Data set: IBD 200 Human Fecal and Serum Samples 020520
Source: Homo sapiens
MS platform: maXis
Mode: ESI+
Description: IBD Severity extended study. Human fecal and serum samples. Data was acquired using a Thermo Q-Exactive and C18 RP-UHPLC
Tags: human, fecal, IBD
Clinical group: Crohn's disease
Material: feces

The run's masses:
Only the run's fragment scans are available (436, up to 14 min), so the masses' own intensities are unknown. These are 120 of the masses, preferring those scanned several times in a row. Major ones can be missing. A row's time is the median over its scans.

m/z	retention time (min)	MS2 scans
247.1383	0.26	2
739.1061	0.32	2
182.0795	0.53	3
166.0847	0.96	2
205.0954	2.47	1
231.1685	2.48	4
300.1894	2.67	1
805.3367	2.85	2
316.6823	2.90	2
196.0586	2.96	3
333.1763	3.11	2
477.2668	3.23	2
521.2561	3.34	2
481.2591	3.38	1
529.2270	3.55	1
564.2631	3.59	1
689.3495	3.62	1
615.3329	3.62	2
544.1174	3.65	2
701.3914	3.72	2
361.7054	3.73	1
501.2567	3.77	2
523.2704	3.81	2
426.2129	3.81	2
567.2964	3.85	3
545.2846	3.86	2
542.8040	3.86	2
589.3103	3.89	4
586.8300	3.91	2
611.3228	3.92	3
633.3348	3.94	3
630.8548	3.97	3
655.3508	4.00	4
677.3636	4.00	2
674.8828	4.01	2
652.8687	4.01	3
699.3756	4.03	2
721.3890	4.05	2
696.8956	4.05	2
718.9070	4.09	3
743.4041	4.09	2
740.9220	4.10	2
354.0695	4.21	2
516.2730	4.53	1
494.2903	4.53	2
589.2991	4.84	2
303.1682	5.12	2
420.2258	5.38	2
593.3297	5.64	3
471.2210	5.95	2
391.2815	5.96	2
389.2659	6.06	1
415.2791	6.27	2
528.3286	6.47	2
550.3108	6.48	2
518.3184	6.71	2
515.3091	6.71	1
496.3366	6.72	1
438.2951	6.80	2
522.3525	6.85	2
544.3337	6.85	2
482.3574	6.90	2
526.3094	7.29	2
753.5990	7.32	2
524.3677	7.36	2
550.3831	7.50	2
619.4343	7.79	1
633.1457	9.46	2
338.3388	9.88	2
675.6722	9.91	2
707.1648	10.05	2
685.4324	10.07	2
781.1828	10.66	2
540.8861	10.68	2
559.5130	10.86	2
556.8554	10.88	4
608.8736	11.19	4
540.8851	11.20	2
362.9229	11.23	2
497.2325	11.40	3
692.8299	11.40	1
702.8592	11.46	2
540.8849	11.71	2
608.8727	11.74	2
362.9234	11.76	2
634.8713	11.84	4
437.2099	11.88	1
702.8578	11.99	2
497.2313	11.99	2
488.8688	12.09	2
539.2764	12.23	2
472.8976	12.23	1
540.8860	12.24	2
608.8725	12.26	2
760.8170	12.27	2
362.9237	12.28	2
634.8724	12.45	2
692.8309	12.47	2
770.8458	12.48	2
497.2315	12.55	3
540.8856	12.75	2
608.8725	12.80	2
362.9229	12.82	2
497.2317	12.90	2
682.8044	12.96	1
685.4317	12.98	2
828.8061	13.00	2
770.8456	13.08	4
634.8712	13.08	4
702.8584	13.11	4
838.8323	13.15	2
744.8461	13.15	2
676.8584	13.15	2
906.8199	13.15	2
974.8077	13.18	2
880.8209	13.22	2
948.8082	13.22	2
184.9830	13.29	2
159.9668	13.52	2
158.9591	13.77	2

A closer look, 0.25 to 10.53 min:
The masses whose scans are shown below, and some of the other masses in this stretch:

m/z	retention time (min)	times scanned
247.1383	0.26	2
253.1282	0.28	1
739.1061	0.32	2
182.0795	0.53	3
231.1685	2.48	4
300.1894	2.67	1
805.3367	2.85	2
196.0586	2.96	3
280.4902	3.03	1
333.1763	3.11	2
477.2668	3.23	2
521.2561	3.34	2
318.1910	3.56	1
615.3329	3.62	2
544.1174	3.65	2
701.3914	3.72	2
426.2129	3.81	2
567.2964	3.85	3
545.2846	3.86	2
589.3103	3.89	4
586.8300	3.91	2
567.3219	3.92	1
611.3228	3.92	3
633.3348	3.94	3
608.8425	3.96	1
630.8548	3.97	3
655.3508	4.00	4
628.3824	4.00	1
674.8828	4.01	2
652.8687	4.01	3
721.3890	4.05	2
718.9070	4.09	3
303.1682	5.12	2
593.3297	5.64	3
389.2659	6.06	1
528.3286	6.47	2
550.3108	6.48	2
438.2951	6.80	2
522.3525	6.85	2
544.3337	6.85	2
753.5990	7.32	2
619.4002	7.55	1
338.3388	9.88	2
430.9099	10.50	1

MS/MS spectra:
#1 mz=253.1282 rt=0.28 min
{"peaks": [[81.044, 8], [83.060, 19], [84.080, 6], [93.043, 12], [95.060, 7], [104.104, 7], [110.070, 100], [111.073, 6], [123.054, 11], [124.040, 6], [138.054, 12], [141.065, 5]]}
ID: Tentative formulas, best first: C11H17N4O3+, score 0.45. Low-mass fragments fit 141.065 C6H9N2O2+, 138.054 C7H8NO2+, 110.070 C5H8N3+, 95.060 C5H7N2+, 84.080 C5H10N+, 83.060 C4H7N2+, 81.044 C4H5N2+.

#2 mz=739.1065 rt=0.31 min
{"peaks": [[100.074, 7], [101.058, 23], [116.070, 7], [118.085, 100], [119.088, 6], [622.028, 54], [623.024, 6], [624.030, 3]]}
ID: Low-mass fragments fit 118.085 C5H12NO2+, 116.070 C5H10NO2+.

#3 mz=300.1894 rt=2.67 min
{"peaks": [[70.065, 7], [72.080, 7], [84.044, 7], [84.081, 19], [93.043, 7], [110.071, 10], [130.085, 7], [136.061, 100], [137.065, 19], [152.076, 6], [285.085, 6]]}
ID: Low-mass fragments fit 136.061 C5H6N5+, 130.085 C6H12NO2+, 84.081 C5H10N+, 84.044 C4H6NO+, 72.080 C4H10N+, 70.065 C4H8N+.

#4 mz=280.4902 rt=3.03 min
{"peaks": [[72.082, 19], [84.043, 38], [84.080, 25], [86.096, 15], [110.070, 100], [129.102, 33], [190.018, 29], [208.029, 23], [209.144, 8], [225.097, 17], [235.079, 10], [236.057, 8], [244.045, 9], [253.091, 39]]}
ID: Not annotated.

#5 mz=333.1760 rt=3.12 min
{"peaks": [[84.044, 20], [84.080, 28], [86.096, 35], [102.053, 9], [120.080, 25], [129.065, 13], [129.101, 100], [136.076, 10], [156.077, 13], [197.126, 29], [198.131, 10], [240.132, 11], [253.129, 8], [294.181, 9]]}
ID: Low-mass fragments fit 129.101 C6H13N2O+, 129.065 C5H9N2O2+, 120.080 C8H10N+, 86.096 C5H12N+, 84.080 C5H10N+, 84.044 C4H6NO+.

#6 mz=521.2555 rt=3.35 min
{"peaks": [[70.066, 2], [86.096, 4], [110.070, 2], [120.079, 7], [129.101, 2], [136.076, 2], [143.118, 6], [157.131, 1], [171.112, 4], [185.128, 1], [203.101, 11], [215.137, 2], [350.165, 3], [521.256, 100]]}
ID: Low-mass fragments fit 129.101 C6H13N2O+, 120.079 C8H10N+, 110.070 C5H8N3+, 86.096 C5H12N+.

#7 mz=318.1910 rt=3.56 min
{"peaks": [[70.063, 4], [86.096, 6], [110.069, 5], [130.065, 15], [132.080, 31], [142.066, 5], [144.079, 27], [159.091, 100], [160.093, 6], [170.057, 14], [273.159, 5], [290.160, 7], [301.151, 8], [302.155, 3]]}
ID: Low-mass fragments fit 159.091 C10H11N2+, 144.079 C10H10N+, 132.080 C9H10N+, 86.096 C5H12N+.

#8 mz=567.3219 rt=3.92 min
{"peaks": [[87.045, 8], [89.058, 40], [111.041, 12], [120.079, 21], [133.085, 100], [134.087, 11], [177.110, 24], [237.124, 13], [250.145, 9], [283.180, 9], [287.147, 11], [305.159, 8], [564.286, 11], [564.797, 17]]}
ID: Low-mass fragments fit 133.085 C6H13O3+, 120.079 C8H10N+.

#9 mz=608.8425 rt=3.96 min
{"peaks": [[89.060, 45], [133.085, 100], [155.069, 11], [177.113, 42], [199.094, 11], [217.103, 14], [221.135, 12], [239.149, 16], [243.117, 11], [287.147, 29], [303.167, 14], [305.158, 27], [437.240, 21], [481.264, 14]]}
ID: Low-mass fragments fit 155.069 C8H11O3+.

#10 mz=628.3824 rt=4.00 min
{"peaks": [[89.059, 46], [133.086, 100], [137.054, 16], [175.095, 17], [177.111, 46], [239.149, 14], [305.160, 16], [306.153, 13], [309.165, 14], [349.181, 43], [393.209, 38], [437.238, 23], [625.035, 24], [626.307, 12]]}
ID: Low-mass fragments fit 133.086 C6H13O3+, 89.059 C4H9O2+.

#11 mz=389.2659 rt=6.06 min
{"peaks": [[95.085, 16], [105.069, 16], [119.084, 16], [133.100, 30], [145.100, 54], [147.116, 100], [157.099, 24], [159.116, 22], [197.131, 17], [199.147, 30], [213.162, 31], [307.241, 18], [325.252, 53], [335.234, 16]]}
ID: [M+H]+ of C24H36O4; best candidate, uncertain: 3,12-Diketocholanic acid, CC(CCC(=O)O)C1CCC2C3CCC4CC(=O)CCC4(C)C3CC(=O)C12C. Class: Steroids and steroid derivatives.
Chance of each structure for C24H36O4 [M+H]+:
- 3,12-Diketocholanic acid, CC(CCC(=O)O)C1CCC2C3CCC4CC(=O)CCC4(C)C3CC(=O)C12C: 68%
- 7,12-Dioxo-5beta-cholan-24-oic acid, CC(CCC(=O)O)C1CCC2C3C(=O)CC4CCCCC4(C)C3CC(=O)C12C: 3%
- not listed: 29%
Fragment ions:
- 95.085 C7H11+
- 105.069 C8H9+
- 119.084 C9H11+
- 133.100 C10H13+
- 145.100 C11H13+
- 147.116 C11H15+
- 157.099 C12H13+
- 159.116 C12H15+
- 197.131 C15H17+
- 199.147 C15H19+
- 213.162 C16H21+
- 307.241 C23H31+
- 335.234 C24H31O+ loss of 3 H2O

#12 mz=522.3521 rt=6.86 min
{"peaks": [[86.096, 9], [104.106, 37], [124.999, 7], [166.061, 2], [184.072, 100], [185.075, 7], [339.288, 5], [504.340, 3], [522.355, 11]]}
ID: Level 3: LPC 18:1 | C26H52NO7P | [M+H]+. The chain is known only by its carbons and double bonds.
Fragment ions:
- 86.096 C5H12N+
- 104.106 C5H14NO+
- 124.999 C2H6O4P+
- 184.072 C5H15NO4P+
- 339.288 C21H39O3+
- 522.355 precursor

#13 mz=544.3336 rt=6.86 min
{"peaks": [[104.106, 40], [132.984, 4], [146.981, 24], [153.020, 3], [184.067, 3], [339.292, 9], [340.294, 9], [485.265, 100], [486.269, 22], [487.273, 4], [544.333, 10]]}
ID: Elutes with scan 12, and the two masses fit one molecule, C26H52NO7P, as [M+H]+ there and [M+Na]+ here. The ion is then C26H52NNaO7P+.

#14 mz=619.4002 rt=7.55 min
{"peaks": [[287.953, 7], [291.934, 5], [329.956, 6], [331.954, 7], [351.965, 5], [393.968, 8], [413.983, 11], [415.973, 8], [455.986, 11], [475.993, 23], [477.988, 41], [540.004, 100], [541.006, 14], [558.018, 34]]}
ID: Ion formula probably C30H60NaO11+. Much of the strong signal is not assigned to this ion.

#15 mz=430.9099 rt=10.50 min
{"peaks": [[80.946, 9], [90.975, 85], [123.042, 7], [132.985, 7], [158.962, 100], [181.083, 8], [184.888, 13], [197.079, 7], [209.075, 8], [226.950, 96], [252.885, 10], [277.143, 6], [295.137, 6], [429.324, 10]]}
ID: Likely salt cluster ion.

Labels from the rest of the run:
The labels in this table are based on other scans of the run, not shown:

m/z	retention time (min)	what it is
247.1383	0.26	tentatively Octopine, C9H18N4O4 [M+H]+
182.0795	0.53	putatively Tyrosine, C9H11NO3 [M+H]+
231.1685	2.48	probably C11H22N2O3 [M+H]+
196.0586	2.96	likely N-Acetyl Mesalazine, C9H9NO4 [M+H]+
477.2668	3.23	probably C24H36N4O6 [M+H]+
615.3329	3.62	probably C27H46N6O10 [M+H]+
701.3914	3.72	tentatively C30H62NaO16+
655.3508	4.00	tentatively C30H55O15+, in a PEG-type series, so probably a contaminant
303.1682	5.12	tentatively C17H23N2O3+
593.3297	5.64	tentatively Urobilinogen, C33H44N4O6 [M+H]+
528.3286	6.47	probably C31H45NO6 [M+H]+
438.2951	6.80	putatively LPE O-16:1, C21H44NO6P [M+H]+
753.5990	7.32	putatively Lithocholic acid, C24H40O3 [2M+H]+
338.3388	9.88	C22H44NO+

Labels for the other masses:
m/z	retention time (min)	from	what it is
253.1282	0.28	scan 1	not assigned
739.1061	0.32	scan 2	not assigned
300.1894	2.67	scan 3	not assigned
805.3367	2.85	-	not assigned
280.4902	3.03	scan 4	not assigned
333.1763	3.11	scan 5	not assigned
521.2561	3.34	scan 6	not assigned
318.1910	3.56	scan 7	not assigned
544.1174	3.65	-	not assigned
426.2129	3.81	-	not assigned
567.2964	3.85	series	likely an ethoxylated polymer, one of a series 44.026 Da apart in neutral mass
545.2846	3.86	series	likely an ethoxylated polymer, one of a series 44.026 Da apart in neutral mass
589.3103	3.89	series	likely an ethoxylated polymer, one of a series 44.026 Da apart in neutral mass
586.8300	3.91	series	likely an ethoxylated polymer, one of a series 44.026 Da apart in neutral mass
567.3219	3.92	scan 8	not assigned
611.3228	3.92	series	likely an ethoxylated polymer, one of a series 44.026 Da apart in neutral mass
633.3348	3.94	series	likely an ethoxylated polymer, one of a series 44.026 Da apart in neutral mass
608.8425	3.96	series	likely an ethoxylated polymer, one of a series 44.026 Da apart in neutral mass
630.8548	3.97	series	likely an ethoxylated polymer, one of a series 44.026 Da apart in neutral mass
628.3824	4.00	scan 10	not assigned
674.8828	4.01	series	likely an ethoxylated polymer, one of a series 44.026 Da apart in neutral mass
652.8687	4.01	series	likely an ethoxylated polymer, one of a series 44.026 Da apart in neutral mass
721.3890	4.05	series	likely an ethoxylated polymer, one of a series 44.026 Da apart in neutral mass
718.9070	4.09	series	likely an ethoxylated polymer, one of a series 44.026 Da apart in neutral mass
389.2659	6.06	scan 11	tentatively 3,12-Diketocholanic acid, C24H36O4 [M+H]+
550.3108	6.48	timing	probably [M+Na]+ of the molecule that gives 528.3286 (C31H45NO6)
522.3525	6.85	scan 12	LPC 18:1, C26H52NO7P [M+H]+
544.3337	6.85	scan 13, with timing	probably [M+Na]+ of the molecule that gives 522.3525 (LPC 18:1)
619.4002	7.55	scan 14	tentatively C30H60NaO11+ (the spectrum may be mixed)
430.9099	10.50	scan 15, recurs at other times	probably a salt cluster ion (perhaps background, or a peak's tail)

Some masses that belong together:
- At 6.47 min, 2 masses probably come from one molecule, C31H45NO6: 528.3286 [M+H]+ and 550.3108 [M+Na]+.
- At 6.85 min, 2 masses probably come from one molecule, LPC 18:1 (C26H52NO7P): 522.3525 [M+H]+ and 544.3337 [M+Na]+.